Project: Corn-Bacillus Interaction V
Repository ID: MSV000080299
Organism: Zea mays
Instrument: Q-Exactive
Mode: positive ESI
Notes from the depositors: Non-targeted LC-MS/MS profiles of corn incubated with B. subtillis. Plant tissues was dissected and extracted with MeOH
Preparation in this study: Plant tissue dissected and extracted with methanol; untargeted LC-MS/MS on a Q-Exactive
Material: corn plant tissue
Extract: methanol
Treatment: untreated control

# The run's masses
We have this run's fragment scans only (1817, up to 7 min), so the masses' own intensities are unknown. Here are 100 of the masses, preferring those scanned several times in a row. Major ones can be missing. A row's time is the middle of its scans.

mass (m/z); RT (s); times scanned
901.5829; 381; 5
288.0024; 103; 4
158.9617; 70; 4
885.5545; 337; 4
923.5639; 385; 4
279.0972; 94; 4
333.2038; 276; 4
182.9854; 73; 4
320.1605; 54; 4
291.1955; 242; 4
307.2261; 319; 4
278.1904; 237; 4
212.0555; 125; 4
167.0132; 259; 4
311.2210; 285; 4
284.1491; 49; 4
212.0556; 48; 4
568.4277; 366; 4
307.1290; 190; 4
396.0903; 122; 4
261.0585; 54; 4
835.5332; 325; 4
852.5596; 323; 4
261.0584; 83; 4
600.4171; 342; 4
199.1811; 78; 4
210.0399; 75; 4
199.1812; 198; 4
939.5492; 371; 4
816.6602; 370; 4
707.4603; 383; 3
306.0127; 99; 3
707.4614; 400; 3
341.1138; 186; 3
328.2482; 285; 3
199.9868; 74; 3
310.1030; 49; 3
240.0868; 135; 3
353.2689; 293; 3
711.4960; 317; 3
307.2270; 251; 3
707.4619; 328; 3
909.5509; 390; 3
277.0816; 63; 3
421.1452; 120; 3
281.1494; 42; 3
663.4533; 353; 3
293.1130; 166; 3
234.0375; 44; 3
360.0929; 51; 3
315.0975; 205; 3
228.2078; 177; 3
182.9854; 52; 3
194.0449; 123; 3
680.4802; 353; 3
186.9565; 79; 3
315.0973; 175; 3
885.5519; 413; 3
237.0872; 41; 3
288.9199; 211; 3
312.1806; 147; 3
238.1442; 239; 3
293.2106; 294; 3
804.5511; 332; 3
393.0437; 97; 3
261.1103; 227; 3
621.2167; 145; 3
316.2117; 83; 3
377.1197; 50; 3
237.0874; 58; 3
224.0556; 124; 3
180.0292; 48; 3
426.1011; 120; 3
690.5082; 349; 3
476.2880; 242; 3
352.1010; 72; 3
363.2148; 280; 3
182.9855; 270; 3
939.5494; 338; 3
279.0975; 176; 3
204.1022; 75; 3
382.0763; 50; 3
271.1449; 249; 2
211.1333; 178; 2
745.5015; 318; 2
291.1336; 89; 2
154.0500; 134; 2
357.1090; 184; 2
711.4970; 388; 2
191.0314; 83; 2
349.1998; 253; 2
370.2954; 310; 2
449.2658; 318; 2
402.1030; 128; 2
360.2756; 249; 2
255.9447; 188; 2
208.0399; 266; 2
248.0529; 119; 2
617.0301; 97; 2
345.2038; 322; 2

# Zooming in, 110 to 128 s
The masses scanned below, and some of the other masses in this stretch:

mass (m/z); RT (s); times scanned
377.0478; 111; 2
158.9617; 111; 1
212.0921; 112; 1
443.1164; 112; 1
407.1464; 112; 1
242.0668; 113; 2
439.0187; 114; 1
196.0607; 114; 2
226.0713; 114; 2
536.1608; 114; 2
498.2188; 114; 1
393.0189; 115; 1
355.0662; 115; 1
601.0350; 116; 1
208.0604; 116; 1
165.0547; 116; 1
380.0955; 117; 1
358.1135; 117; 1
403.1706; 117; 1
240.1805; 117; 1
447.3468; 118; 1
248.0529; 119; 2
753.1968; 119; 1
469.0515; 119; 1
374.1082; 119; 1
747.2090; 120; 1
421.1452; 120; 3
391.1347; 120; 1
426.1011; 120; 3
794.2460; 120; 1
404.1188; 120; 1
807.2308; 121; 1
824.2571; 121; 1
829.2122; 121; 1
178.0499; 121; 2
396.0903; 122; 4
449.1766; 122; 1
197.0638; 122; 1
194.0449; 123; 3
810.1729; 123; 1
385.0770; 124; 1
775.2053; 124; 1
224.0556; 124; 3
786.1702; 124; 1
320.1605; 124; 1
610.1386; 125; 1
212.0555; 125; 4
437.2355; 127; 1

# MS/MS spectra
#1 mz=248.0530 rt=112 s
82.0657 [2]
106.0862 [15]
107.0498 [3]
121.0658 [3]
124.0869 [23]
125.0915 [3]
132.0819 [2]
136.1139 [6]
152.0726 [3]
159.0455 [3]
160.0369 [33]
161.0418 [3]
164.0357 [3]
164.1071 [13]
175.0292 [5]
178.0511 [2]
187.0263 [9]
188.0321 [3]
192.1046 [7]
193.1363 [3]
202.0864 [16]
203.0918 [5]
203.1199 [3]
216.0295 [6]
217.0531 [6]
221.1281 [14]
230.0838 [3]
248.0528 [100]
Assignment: The ion is C10H11NNaO5+. This ion alone may not settle the call.

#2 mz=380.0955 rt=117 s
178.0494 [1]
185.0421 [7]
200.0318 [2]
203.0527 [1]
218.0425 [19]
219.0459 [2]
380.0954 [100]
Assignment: Likely HMBOA + O-Hex, COc1ccc2c(c1)OC(OC1OC(CO)C(O)C(O)C1O)C(=O)N2 or a close isomer (C15H19NO9, [M+Na]+). (p = 0.70).
Fragment ions: 185.0421: C6H10NaO5+; 200.0318: C9H7NNaO3+; 218.0425: C9H9NNaO4+; 380.0954: C15H19NNaO9+ precursor

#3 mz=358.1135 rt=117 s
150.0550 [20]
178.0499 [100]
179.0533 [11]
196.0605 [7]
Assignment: Comes out with scan 2, and the two masses fit one molecule, C15H19NO9, as [M+Na]+ there and [M+H]+ here. Likely HMBOA + O-Hex, COc1ccc2c(c1)OC(OC1OC(CO)C(O)C(O)C1O)C(=O)N2 or a close isomer (C15H19NO9, [M+H]+). (p = 0.75).
Fragment ions: 150.0550: C8H8NO2+; 178.0499: C9H8NO3+; 196.0605: C9H10NO4+

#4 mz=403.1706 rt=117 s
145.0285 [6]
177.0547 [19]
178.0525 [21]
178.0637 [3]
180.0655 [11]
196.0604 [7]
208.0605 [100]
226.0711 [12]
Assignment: Likely formula C17H23NO9 ([M+NH4]+, ion C17H27N2O9+). (p = 0.88).
Fragment ions: 145.0285: C9H5O2+; 177.0547: C10H9O3+; 180.0655: C9H10NO3+; 196.0604: C9H10NO4+; 208.0605: C10H10NO4+; 226.0711: C10H12NO5+

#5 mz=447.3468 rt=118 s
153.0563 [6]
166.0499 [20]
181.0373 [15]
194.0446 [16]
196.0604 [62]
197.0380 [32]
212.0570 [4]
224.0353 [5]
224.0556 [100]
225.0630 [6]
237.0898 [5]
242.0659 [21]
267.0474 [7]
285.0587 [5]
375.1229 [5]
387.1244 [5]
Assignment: Ion formula probably C28H47O4+. A better scan would help confirm this. Some main peaks are unassigned, so the spectrum may be mixed.

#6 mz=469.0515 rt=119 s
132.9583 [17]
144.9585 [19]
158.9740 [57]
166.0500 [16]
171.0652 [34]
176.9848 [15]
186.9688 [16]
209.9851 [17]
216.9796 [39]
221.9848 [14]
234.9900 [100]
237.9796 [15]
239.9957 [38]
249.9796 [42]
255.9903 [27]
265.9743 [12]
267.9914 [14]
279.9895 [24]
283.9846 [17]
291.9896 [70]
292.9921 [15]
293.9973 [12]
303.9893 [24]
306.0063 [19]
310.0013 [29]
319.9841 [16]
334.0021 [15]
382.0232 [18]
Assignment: Reads as metal adduct ion. (p = 0.52)

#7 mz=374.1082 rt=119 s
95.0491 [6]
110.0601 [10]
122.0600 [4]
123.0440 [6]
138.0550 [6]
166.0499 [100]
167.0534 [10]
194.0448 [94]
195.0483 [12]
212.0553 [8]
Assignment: Formula C15H19NO10, ion [M+H]+. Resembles DIMBOA + O-Hex (COc1ccc2c(c1)OC(OC1OC(CO)C(O)C(O)C1O)C(=O)N2O) but not peak for peak; possibly an isomer. Belongs to Organic oxygen compounds > Organooxygen compounds.
Fragment ions: 95.0491: C6H7O+; 110.0601: C6H8NO+; 122.0600: C7H8NO+; 138.0550: C7H8NO2+; 166.0499: C8H8NO3+; 194.0448: C9H8NO4+; 212.0553: C9H10NO5+

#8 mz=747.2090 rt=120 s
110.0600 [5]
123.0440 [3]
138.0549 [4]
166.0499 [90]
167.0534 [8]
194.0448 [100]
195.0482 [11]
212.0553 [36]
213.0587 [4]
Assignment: Appears at about the same time as scan 7, and together they fit one molecule, C15H19NO10, as [M+H]+ there and [2M+H]+ here. The ion is then C30H39N2O20+.
Fragment ions: 110.0600: C6H8NO+; 138.0549: C7H8NO2+; 166.0499: C8H8NO3+; 194.0448: C9H8NO4+; 212.0553: C9H10NO5+

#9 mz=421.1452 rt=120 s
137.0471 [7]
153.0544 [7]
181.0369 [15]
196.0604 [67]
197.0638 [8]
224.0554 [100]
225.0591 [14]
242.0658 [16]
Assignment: Likely COc1ccc2c(c1OC)OC(OC1OC(CO)C(O)C(O)C1O)C(=O)N2O or a close isomer (C16H21NO11, [M+NH4]+). (p = 0.72).
Fragment ions: 153.0544: C8H9O3+; 181.0369: C8H7NO4+•; 196.0604: C9H10NO4+; 224.0554: C10H10NO5+; 242.0658: C10H12NO6+

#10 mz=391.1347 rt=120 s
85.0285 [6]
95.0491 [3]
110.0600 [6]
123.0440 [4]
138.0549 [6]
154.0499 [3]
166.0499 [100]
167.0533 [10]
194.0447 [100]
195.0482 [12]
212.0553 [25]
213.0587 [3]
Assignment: Elutes with scan 7, and the two masses fit one molecule, C15H19NO10, as [M+H]+ there and [M+NH4]+ here. DIMBOA + O-Hex, COc1ccc2c(c1)OC(OC1OC(CO)C(O)C(O)C1O)C(=O)N2O or a close isomer (C15H19NO10, [M+NH4]+). (p = 0.90). Class: Organooxygen compounds.
Fragment ions: 85.0285: C4H5O2+; 110.0600: C6H8NO+; 123.0440: C7H7O2+; 138.0549: C7H8NO2+; 166.0499: C8H8NO3+; 194.0447: C9H8NO4+; 212.0553: C9H10NO5+

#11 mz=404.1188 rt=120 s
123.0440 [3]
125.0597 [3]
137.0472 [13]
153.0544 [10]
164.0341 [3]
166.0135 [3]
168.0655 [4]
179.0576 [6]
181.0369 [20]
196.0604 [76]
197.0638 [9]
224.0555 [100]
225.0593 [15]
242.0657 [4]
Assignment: Comes out with scan 9, and together they fit one molecule, C16H21NO11, as [M+NH4]+ there and [M+H]+ here. Tentatively COc1ccc2c(c1OC)OC(OC1OC(CO)C(O)C(O)C1O)C(=O)N2O or a related isomer (C16H21NO11, [M+H]+). (p = 0.58). Class: Organooxygen compounds.
Fragment ions: 137.0472: C7H7NO2+•; 153.0544: C8H9O3+; 181.0369: C8H7NO4+•; 196.0604: C9H10NO4+; 224.0555: C10H10NO5+; 242.0657: C10H12NO6+

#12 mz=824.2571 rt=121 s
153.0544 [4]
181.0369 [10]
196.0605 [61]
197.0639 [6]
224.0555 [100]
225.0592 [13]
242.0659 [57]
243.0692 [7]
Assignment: Appears at about the same time as scan 9, and together they fit one molecule, C16H21NO11, as [M+NH4]+ there and [2M+NH4]+ here. The ion is then C32H46N3O22+.
Fragment ions: 153.0544: C8H9O3+; 196.0605: C9H10NO4+; 224.0555: C10H10NO5+; 242.0659: C10H12NO6+

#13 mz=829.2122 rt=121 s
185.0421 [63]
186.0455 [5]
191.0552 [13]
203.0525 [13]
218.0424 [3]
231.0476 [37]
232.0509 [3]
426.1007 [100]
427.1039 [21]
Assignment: Appears at about the same time as scan 9, and together they fit one molecule, C16H21NO11, as [M+NH4]+ there and [2M+Na]+ here. The ion is then C32H42N2NaO22+.
Fragment ions: 185.0421: C6H10NaO5+; 191.0552: C7H11O6+; 203.0525: C6H12NaO6+; 231.0476: C7H12NaO7+; 426.1007: C16H21NNaO11+

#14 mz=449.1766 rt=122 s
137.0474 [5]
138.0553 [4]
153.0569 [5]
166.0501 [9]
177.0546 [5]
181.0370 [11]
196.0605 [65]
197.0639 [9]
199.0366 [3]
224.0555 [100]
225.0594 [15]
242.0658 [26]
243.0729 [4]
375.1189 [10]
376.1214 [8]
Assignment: Likely formula C18H25NO11 ([M+NH4]+, ion C18H29N2O11+). (p = 0.73).
Fragment ions: 138.0553: C7H8NO2+; 166.0501: C8H8NO3+; 177.0546: C10H9O3+; 181.0370: C8H7NO4+•; 196.0605: C9H10NO4+; 224.0555: C10H10NO5+; 242.0658: C10H12NO6+

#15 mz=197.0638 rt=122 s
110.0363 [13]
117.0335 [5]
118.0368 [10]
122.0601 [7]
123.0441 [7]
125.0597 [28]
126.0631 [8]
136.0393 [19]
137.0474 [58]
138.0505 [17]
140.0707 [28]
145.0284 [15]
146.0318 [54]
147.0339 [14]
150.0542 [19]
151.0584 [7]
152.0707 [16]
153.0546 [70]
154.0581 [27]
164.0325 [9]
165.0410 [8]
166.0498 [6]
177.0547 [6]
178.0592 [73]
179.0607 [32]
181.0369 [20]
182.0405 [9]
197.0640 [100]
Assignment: The ion is C9H10NO4+. The selected precursor is its M+1 isotope peak.

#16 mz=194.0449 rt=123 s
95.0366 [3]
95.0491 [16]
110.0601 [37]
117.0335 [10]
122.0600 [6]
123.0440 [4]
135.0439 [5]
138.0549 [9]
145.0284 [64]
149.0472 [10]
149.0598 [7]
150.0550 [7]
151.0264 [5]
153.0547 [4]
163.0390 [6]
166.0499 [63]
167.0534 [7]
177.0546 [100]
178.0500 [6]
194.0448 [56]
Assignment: The ion is C9H8NO4+.

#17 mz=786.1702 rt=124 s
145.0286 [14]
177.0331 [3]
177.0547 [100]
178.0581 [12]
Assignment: Ion formula probably C32H36NO22+. This ion alone may not settle the call. (p = 0.62).
Fragment ions: 145.0286: C9H5O2+; 177.0547: C10H9O3+

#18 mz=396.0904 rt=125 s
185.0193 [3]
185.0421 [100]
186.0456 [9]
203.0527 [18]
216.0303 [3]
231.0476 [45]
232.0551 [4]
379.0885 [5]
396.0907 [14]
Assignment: Appears at about the same time as scan 10, and together they fit one molecule, C15H19NO10, as [M+NH4]+ there and [M+Na]+ here. Likely DIMBOA + O-Hex, COc1ccc2c(c1)OC(OC1OC(CO)C(O)C(O)C1O)C(=O)N2O or a close isomer (C15H19NO10, [M+Na]+). (p = 0.84).
Fragment ions: 185.0421: C6H10NaO5+; 203.0527: C6H12NaO6+; 231.0476: C7H12NaO7+; 396.0907: C15H19NNaO10+ precursor

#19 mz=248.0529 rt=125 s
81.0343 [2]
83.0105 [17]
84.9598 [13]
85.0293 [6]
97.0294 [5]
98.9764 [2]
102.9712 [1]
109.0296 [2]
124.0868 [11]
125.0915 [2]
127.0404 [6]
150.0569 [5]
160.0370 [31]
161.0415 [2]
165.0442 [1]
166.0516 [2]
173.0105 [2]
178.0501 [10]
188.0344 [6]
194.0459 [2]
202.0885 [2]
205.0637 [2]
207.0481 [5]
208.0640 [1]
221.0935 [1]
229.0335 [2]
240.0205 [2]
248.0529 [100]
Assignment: Likely formula C10H11NO5 ([M+Na]+, ion C10H11NNaO5+). This ion alone may not settle the call. (p = 0.91).
Fragment ions: 81.0343: C5H5O+; 83.0105: C2H4NaO2+; 85.0293: C4H5O2+; 97.0294: C5H5O2+; 160.0370: C7H7NNaO2+ (loss of C3H4O3); 178.0501: C9H8NO3+ (loss of CH3NaO2); 188.0344: C10H6NO3+; 194.0459: C9H8NO4+ (loss of CH3NaO); 248.0529: C10H11NNaO5+ precursor

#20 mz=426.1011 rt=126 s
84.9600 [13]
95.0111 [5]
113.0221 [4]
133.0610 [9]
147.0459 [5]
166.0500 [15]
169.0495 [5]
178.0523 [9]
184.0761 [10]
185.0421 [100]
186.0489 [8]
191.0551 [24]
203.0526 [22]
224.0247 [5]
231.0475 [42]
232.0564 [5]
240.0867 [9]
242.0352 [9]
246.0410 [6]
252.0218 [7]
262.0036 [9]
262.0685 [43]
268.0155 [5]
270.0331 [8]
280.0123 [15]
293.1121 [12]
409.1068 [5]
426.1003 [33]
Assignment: Appears at about the same time as scan 9, and together they fit one molecule, C16H21NO11, as [M+NH4]+ there and [M+Na]+ here. So this ion is probably C16H21NNaO11+.
Fragment ions: 95.0111: C3H4NaO2+; 166.0500: C8H8NO3+; 169.0495: C8H9O4+; 184.0761: C12H10NO+; 185.0421: C6H10NaO5+; 191.0551: C7H11O6+; 203.0526: C6H12NaO6+; 231.0475: C7H12NaO7+; 240.0867: C11H14NO5+; 262.0685: C11H13NNaO5+; 426.1003: C16H21NNaO11+ precursor
Candidates for C16H21NO11 [M+Na]+, with the chance of each: COc1ccc2c(c1OC)OC(OC1OC(CO)C(O)C(O)C1O)C(=O)N2O: 0.38; COc1ccc2c(c1)OC(O)(C1(O)C(O)OC(CO)C(O)C1O)C(=O)N2OC: 0.04; COc1cc2c(cc1OC)N(O)C(=O)C(OC1OC(CO)C(O)C(O)C1O)O2 (in silico): 0.03; COc1c(CO)ccc2c1OC(OC1OC(CO)C(O)C(O)C1O)C(=O)N2O: 0.03; something else: 0.52

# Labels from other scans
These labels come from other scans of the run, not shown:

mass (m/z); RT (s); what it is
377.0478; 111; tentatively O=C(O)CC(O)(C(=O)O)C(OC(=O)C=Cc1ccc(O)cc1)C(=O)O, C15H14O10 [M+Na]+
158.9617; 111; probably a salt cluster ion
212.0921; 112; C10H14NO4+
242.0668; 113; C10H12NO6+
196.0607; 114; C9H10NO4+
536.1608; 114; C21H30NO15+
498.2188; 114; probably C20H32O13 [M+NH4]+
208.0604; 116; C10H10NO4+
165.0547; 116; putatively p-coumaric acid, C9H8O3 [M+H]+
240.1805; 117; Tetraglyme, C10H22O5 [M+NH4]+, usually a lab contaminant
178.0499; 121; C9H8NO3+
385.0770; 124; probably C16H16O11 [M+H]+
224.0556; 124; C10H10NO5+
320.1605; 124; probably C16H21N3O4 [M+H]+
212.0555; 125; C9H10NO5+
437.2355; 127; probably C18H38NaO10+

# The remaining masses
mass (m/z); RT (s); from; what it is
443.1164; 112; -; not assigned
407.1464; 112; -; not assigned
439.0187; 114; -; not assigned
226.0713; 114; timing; probably [M+H]+ of the molecule that gives 248.0529 (C10H11NO5)
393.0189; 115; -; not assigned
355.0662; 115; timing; probably [M+H]+ of the molecule that gives 377.0478 (C15H14O10)
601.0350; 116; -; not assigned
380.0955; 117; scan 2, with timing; probably [M+Na]+ of the molecule that gives 358.1135 (likely HMBOA + O-Hex or an isomer)
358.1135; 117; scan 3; likely HMBOA + O-Hex or an isomer, C15H19NO9 [M+H]+
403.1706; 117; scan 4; probably C17H23NO9 [M+NH4]+
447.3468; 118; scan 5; tentatively C28H47O4+ (the spectrum may be mixed)
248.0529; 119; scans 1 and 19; probably C10H11NO5 [M+Na]+
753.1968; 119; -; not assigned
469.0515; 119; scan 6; probably a metal adduct ion
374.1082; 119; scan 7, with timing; probably [M+H]+ of the molecule that gives 391.1347 (DIMBOA + O-Hex or an isomer)
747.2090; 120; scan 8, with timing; probably [2M+H]+ of the molecule that gives 391.1347 (DIMBOA + O-Hex or an isomer)
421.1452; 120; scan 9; likely COc1ccc2c(c1OC)OC(OC1OC(CO)C(O)C(O)C1O)C(=O)N2O or an isomer, C16H21NO11 [M+NH4]+
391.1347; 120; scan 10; DIMBOA + O-Hex or an isomer, C15H19NO10 [M+NH4]+
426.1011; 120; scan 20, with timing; probably [M+Na]+ of the molecule that gives 421.1452 (C16H21NO11)
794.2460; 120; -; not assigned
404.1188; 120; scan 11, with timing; probably [M+H]+ of the molecule that gives 421.1452 (C16H21NO11)
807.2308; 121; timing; probably [2M+H]+ of the molecule that gives 421.1452 (C16H21NO11)
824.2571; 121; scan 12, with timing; probably [2M+NH4]+ of the molecule that gives 421.1452 (C16H21NO11)
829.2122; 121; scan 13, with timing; probably [2M+Na]+ of the molecule that gives 421.1452 (C16H21NO11)
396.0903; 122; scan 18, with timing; probably [M+Na]+ of the molecule that gives 391.1347 (DIMBOA + O-Hex or an isomer)
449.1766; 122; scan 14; probably C18H25NO11 [M+NH4]+
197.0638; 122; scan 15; perhaps an isotope peak of C9H10NO4+
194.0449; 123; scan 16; probably C9H8NO4+
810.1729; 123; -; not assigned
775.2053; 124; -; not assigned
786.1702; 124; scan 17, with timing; probably [2M+NH4]+ of the molecule that gives 385.0770 (C16H16O11)
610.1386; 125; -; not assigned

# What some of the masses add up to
- At 111 s, 2 masses probably come from one molecule, tentatively O=C(O)CC(O)(C(=O)O)C(OC(=O)C=Cc1ccc(O)cc1)C(=O)O (C15H14O10): 377.0478 [M+Na]+ and 355.0662 [M+H]+.
- At 117 s, 2 masses probably come from one molecule, likely HMBOA + O-Hex or an isomer (C15H19NO9): 358.1135 [M+H]+ and 380.0955 [M+Na]+.
- At 119 s, 2 masses probably come from one molecule, C10H11NO5: 248.0529 [M+Na]+ and 226.0713 [M+H]+.
- At 120 s, 6 masses probably come from one molecule, likely COc1ccc2c(c1OC)OC(OC1OC(CO)C(O)C(O)C1O)C(=O)N2O or an isomer (C16H21NO11): 421.1452 [M+NH4]+, 404.1188 [M+H]+, 426.1011 [M+Na]+, 807.2308 [2M+H]+, 829.2122 [2M+Na]+ and 824.2571 [2M+NH4]+.
- At 120 s, 4 masses probably come from one molecule, DIMBOA + O-Hex or an isomer (C15H19NO10): 391.1347 [M+NH4]+, 374.1082 [M+H]+, 396.0903 [M+Na]+ and 747.2090 [2M+H]+.
- At 124 s, 2 masses probably come from one molecule, C16H16O11: 385.0770 [M+H]+ and 786.1702 [2M+NH4]+.